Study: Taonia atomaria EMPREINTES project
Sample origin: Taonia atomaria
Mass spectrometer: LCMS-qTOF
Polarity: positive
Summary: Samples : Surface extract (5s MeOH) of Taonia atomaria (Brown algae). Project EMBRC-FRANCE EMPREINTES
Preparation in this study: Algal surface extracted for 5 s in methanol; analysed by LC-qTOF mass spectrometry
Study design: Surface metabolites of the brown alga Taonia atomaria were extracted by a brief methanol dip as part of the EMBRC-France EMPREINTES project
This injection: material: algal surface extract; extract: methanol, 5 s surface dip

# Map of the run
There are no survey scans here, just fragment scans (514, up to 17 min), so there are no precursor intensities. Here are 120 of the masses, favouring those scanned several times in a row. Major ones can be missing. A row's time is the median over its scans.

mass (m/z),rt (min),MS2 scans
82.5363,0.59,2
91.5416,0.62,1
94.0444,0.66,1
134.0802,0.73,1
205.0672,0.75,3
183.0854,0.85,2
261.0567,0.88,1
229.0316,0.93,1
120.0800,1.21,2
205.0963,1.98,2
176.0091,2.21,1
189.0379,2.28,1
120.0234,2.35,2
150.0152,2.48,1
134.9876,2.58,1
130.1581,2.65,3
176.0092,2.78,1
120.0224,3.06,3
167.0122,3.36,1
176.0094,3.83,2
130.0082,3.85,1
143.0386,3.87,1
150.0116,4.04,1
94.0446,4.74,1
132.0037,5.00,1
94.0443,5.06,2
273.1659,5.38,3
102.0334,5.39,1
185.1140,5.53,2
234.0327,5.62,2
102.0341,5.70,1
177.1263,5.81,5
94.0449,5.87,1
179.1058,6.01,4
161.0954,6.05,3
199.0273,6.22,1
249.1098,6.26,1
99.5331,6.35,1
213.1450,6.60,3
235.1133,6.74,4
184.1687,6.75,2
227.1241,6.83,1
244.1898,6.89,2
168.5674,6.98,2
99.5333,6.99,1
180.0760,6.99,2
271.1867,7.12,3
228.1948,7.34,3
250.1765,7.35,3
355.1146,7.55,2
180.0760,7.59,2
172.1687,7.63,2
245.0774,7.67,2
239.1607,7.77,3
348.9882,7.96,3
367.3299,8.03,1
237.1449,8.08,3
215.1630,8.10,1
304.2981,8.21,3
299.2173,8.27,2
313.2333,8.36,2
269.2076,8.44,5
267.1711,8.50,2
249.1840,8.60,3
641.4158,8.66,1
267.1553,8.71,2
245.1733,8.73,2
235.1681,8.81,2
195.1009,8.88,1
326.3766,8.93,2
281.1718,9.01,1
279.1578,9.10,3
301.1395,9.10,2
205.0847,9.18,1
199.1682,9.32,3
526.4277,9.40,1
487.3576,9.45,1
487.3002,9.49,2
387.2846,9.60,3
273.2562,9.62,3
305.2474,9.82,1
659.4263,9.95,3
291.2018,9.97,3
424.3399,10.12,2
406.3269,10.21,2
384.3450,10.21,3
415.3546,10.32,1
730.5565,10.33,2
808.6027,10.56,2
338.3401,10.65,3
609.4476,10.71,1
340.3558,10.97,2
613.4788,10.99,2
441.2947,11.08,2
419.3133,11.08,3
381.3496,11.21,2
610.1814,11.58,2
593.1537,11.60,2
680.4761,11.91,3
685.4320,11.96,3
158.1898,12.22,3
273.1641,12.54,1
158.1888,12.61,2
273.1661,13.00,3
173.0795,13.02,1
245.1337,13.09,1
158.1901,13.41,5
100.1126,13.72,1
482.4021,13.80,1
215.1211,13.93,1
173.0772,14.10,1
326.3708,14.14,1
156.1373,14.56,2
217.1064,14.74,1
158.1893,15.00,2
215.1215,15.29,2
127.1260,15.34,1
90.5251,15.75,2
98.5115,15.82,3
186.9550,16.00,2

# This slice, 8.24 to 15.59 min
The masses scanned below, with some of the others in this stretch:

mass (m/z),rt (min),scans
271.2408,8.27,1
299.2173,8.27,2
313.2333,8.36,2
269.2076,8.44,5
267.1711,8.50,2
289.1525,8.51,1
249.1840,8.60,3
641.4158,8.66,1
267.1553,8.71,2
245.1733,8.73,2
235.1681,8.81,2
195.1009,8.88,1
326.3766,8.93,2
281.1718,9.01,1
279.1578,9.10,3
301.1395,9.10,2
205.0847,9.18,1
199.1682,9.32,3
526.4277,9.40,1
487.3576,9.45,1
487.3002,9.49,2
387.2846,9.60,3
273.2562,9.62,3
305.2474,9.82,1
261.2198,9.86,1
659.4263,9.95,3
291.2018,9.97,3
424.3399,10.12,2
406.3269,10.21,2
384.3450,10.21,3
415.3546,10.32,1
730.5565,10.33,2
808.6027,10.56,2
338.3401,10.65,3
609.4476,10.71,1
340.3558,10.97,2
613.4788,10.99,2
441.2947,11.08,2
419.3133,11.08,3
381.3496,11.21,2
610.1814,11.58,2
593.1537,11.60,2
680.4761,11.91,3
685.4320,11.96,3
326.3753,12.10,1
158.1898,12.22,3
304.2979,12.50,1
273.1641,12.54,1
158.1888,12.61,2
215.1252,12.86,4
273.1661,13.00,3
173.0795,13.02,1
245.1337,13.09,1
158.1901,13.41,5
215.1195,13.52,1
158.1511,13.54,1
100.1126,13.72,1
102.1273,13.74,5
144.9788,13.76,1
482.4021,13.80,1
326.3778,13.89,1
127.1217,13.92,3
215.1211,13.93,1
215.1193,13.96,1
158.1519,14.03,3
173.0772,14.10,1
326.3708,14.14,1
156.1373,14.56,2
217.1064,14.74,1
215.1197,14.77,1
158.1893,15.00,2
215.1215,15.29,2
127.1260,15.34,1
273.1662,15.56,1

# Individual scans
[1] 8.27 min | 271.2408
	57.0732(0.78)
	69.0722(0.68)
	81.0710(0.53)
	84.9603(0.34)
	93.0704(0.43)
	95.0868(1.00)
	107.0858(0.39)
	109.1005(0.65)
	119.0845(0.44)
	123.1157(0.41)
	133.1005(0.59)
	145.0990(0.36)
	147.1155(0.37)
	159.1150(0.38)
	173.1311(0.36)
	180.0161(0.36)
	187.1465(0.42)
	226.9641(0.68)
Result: Best ion formula, uncertain: C20H31+. Some main peaks are unassigned, so the spectrum may be mixed.

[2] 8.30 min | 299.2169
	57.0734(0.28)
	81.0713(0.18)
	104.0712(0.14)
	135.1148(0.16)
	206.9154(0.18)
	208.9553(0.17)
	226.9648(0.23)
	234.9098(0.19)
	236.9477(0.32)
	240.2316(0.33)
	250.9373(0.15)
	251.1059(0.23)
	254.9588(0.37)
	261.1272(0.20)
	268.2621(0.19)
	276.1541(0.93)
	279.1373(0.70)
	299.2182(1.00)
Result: Not annotated.

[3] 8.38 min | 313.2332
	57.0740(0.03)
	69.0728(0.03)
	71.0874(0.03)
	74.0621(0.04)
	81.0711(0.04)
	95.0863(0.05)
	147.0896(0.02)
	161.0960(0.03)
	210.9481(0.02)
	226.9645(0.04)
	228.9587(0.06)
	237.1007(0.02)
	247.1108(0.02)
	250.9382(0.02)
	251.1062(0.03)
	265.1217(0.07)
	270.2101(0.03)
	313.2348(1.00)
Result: By mass alone: 95.0863 C7H11+, 81.0711 C6H9+.

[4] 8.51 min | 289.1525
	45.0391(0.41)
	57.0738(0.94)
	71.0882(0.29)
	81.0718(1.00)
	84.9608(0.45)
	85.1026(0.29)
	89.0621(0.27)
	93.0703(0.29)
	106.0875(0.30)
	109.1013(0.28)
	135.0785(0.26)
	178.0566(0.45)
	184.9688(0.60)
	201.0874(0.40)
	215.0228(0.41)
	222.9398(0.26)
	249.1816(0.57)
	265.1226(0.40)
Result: Ion formula C12H27NaO4P+; adduct and structure open. This ion alone may not settle the call. Some main peaks are unassigned, so the spectrum may be mixed.

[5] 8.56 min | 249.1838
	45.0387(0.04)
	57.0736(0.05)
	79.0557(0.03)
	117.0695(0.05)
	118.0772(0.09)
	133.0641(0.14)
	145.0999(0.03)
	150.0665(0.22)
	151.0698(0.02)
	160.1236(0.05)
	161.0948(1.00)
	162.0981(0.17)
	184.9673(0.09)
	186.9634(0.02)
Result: Best ion formula, uncertain: C16H25O2+. A better scan would help confirm this.

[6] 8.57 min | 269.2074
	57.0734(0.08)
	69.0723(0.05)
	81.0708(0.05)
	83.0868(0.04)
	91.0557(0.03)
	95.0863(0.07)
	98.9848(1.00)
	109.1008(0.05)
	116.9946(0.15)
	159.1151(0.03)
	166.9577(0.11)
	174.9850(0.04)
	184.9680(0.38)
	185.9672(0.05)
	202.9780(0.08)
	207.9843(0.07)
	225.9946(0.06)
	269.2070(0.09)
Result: By mass alone: 95.0863 C7H11+, 81.0708 C6H9+.

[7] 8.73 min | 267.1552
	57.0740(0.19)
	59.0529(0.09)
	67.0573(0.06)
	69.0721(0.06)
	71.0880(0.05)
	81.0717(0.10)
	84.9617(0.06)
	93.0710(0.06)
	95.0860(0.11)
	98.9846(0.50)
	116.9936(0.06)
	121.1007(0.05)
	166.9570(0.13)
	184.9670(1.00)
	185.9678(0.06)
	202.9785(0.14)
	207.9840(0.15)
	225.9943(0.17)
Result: Ion formula C13H24NaO4+; adduct and structure open. This ion alone may not settle the call. Some main peaks are unassigned, so the spectrum may be mixed.

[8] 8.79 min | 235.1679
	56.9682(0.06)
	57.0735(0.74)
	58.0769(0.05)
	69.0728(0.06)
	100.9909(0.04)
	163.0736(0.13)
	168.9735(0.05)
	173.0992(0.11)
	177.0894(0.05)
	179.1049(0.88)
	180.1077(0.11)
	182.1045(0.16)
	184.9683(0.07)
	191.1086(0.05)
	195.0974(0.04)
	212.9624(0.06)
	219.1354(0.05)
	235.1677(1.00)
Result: C15H23O2+; most likely C15H22O2 as [M+H]+. No structure assigned.

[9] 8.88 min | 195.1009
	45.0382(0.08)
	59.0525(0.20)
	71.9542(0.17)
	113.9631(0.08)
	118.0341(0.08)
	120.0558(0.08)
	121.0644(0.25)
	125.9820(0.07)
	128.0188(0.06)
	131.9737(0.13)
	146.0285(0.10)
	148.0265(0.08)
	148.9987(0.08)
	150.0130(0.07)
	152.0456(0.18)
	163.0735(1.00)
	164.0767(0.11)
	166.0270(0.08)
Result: C11H15O3+; most likely C11H14O3 as [M+H]+. No structure assigned. Some main peaks are unassigned, so the spectrum may be mixed.

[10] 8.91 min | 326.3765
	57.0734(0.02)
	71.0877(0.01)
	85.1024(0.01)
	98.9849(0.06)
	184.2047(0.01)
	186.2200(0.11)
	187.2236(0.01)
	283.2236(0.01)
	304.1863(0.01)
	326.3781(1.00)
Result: Ion formula C22H48N+; adduct and structure open. A better scan would help confirm this.

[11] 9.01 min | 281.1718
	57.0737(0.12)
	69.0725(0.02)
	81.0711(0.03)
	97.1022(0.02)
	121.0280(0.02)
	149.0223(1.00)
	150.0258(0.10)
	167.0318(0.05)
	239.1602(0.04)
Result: Best ion formula, uncertain: C14H26NaO4+. This ion alone may not settle the call.

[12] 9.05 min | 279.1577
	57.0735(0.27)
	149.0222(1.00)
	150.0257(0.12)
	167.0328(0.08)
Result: [M+H]+ of C16H22O4; a weak lead is Dibutyl phthalate, CCCCOC(=O)c1ccccc1C(=O)OCCCC or something close to it. Class: Benzene and substituted derivatives.

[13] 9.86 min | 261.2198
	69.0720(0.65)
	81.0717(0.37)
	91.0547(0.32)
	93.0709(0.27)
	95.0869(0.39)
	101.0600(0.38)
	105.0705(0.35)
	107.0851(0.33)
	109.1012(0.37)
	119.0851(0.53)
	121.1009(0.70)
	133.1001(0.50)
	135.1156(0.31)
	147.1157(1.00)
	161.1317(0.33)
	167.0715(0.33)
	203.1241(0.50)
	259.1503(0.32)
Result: By mass alone: 121.1009 C9H13+, 109.1012 C8H13+, 105.0705 C8H9+, 91.0547 C7H7+.

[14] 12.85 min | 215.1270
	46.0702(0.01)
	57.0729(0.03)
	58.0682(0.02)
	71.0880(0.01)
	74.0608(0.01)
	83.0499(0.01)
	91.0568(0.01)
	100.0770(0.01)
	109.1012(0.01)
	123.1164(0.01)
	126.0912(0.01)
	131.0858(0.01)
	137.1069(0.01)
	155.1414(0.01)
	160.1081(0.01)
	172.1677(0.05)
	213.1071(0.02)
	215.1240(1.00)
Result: By mass alone: 109.1012 C8H13+, 83.0499 C5H7O+.

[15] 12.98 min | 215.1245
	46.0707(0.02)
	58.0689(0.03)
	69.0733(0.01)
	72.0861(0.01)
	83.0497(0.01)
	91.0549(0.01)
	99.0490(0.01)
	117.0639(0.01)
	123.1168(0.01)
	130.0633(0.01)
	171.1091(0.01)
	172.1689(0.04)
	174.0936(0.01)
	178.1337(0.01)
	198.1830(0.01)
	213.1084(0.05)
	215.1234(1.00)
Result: No confident match or formula.

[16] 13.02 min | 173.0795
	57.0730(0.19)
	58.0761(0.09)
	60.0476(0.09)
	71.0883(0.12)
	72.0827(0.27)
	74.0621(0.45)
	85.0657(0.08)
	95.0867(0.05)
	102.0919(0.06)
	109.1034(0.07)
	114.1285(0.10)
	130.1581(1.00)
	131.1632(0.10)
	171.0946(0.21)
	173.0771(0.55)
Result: Unknown.

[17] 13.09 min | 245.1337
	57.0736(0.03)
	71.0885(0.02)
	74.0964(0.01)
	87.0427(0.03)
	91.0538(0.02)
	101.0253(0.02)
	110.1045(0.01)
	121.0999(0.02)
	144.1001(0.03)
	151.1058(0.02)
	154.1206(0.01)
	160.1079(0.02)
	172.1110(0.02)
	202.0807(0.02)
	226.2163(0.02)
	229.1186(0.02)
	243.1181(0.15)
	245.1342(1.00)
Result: By mass alone: 91.0538 C7H7+, 74.0964 C4H12N+.

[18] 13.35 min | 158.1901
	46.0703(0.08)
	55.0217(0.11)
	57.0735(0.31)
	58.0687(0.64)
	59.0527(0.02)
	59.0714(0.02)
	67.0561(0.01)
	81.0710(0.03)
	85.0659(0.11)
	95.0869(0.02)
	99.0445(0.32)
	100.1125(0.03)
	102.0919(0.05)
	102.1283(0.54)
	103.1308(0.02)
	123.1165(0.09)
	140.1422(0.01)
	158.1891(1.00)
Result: Losses from the precursor: C4H8 to 102.1283. Ion formula C10H24N+; adduct and structure open. A better scan would help confirm this.

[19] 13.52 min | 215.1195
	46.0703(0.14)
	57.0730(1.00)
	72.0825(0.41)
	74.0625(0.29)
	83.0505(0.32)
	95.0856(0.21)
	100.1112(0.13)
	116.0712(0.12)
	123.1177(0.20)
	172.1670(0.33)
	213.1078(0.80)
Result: By mass alone: 123.1177 C9H15+, 100.1112 C6H14N+, 95.0856 C7H11+, 83.0505 C5H7O+.

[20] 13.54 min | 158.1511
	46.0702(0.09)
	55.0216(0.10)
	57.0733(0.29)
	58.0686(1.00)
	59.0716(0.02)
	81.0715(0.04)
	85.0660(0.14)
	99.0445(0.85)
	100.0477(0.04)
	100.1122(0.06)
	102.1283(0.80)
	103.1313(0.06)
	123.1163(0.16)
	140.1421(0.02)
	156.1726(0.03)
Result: By mass alone: 102.1283 C6H16N+, 100.1122 C6H14N+.

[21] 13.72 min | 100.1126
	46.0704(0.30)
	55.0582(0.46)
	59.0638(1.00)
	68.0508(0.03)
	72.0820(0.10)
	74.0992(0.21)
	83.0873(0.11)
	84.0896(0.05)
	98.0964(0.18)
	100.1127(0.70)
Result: Losses from the precursor: NH3 to 83.0873. By mass alone: 98.0964 C6H12N+, 72.0820 C4H10N+.

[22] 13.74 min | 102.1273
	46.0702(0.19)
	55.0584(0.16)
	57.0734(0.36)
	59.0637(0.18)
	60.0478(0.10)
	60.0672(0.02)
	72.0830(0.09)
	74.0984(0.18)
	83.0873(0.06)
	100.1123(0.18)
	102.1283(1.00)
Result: Ion formula C6H16N+; adduct and structure open. A better scan would help confirm this.

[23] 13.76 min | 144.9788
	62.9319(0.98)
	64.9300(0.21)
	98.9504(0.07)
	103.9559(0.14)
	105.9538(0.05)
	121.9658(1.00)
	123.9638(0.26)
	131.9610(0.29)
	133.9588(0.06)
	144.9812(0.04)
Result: Likely inorganic or metal-containing ion.

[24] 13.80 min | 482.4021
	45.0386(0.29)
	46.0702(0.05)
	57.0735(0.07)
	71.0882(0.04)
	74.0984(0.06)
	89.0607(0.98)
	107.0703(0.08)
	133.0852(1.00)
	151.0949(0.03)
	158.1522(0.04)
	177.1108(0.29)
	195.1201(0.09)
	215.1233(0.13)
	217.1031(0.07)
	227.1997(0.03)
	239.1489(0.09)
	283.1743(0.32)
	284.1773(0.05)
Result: C25H56NO7+; most likely C25H52O7 as [M+NH4]+. No structure assigned. Class: Organooxygen compounds.
Chance of each structure for C25H52O7 [M+NH4]+:
- CCCCCCCCCCCCCOCCOCCOCCOCCOCCOCCO (27%)
- CCCCCCCCCCCC(C)OCCOCCOCCOCCOCCOCCO (in silico) (8%)
- other (65%)

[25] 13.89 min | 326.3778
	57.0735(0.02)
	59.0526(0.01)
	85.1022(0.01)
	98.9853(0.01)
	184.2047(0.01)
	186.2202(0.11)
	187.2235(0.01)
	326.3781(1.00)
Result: Best ion formula, uncertain: C22H48N+. A better scan would help confirm this.

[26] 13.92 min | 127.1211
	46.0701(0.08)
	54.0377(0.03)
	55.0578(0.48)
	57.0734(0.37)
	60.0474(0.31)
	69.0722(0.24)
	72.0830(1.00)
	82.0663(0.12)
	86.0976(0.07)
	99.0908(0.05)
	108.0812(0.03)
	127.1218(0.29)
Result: By mass alone: 99.0908 C5H11N2+.

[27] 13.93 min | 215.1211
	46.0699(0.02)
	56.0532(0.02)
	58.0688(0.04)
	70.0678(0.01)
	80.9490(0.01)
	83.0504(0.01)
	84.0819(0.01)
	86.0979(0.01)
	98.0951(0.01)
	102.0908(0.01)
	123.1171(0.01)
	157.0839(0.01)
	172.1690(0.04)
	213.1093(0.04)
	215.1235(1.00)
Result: By mass alone: 123.1171 C9H15+, 84.0819 C5H10N+, 83.0504 C5H7O+.

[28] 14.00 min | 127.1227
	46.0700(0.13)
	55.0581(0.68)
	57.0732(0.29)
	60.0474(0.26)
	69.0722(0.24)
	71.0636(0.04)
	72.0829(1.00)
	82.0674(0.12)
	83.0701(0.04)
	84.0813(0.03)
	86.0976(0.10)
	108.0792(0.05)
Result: Best ion formula, uncertain: C7H15N2+. A better scan would help confirm this. Some main peaks are unassigned, so the spectrum may be mixed.

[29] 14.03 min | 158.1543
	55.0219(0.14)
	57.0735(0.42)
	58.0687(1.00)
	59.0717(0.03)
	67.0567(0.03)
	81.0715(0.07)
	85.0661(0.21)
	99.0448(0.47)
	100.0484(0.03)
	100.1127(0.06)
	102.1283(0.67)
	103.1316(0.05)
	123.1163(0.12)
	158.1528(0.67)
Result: By mass alone: 102.1283 C6H16N+, 100.1127 C6H14N+, 85.0661 C5H9O+.

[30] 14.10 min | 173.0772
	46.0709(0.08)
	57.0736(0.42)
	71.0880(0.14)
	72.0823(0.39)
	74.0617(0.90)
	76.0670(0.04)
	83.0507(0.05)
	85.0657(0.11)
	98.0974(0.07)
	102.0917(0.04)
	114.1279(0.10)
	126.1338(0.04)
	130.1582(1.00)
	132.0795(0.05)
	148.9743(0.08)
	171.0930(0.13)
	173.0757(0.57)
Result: By mass alone: 98.0974 C6H12N+, 85.0657 C5H9O+.

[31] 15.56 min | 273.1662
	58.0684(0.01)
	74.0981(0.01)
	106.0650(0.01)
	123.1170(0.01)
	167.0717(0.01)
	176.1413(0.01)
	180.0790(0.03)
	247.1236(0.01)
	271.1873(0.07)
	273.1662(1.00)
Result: By mass alone: 123.1170 C9H15+.

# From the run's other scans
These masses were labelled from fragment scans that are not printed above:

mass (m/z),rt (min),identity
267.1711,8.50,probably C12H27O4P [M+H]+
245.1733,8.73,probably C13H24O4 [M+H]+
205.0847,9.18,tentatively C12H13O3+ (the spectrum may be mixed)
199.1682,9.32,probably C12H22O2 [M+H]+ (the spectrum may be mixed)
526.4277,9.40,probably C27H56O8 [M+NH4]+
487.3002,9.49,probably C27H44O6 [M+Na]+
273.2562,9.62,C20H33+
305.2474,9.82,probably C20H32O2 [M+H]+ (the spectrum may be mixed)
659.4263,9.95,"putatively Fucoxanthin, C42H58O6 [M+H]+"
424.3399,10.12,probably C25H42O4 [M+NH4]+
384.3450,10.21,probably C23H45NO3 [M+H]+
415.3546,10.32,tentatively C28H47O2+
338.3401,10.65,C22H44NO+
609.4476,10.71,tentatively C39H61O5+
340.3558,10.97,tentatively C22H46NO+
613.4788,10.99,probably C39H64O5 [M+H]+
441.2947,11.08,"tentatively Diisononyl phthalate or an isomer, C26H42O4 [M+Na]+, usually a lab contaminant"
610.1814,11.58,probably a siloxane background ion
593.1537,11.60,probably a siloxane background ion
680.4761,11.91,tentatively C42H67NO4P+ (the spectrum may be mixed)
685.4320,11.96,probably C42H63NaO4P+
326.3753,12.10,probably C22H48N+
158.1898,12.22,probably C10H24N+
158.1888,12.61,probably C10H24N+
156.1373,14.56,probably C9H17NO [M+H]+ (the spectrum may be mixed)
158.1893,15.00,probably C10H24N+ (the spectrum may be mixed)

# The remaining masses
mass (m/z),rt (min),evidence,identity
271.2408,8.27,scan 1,tentatively C20H31+ (the spectrum may be mixed)
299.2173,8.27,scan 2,unassigned
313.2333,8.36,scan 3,unassigned
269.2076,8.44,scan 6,unassigned
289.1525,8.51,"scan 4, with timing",probably [M+Na]+ of the molecule that gives 267.1711 (C12H27O4P)
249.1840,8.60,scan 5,tentatively C16H25O2+
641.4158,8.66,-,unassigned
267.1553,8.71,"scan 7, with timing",probably [M+Na]+ of the molecule that gives 245.1733 (C13H24O4)
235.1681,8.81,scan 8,probably C15H22O2 [M+H]+
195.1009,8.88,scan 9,probably C11H14O3 [M+H]+ (the spectrum may be mixed)
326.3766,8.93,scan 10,probably C22H48N+
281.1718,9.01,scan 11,tentatively C14H26NaO4+
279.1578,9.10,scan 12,"tentatively Dibutyl phthalate or an isomer, C16H22O4 [M+H]+, usually a lab contaminant"
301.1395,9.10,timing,"probably [M+Na]+ of the molecule that gives 279.1578 (tentatively Dibutyl phthalate or an isomer), usually a lab contaminant"
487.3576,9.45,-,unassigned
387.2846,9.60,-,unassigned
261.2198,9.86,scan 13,unassigned
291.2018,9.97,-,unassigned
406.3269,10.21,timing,probably [M+Na]+ of the molecule that gives 384.3450 (C23H45NO3)
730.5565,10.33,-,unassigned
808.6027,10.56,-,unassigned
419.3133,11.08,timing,"probably [M+H]+ of the molecule that gives 441.2947 (tentatively Diisononyl phthalate or an isomer), usually a lab contaminant"
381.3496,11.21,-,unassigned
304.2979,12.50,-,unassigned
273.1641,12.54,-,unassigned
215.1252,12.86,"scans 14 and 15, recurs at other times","unassigned (perhaps background, or a peak's tail)"
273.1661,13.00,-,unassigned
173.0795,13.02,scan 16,unassigned
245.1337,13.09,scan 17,unassigned
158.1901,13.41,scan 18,probably C10H24N+
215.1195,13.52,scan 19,unassigned
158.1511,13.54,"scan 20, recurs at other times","unassigned (perhaps background, or a peak's tail)"
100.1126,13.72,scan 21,unassigned
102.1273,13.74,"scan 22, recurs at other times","probably C6H16N+ (perhaps background, or a peak's tail)"
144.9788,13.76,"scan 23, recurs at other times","probably an inorganic or metal-containing ion (perhaps background, or a peak's tail)"
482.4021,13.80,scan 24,probably C25H52O7 [M+NH4]+
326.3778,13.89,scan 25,tentatively C22H48N+
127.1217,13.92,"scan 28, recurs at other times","tentatively C7H15N2+ (the spectrum may be mixed) (perhaps background, or a peak's tail)"
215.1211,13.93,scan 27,unassigned
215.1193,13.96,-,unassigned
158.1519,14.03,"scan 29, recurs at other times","unassigned (perhaps background, or a peak's tail)"
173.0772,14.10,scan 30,unassigned
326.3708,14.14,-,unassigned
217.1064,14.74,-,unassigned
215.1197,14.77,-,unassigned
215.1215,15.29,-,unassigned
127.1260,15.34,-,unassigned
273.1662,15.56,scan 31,unassigned

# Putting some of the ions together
- At 8.50 min, 2 masses probably come from one molecule, C12H27O4P: 267.1711 [M+H]+ and 289.1525 [M+Na]+.
- At 8.73 min, 2 masses probably come from one molecule, C13H24O4: 245.1733 [M+H]+ and 267.1553 [M+Na]+.
- At 9.10 min, 2 masses probably come from one molecule, tentatively Dibutyl phthalate or an isomer (C16H22O4), usually a lab contaminant: 279.1578 [M+H]+ and 301.1395 [M+Na]+.
- At 10.21 min, 2 masses probably come from one molecule, C23H45NO3: 384.3450 [M+H]+ and 406.3269 [M+Na]+.
- At 11.08 min, 2 masses probably come from one molecule, tentatively Diisononyl phthalate or an isomer (C26H42O4), usually a lab contaminant: 441.2947 [M+Na]+ and 419.3133 [M+H]+.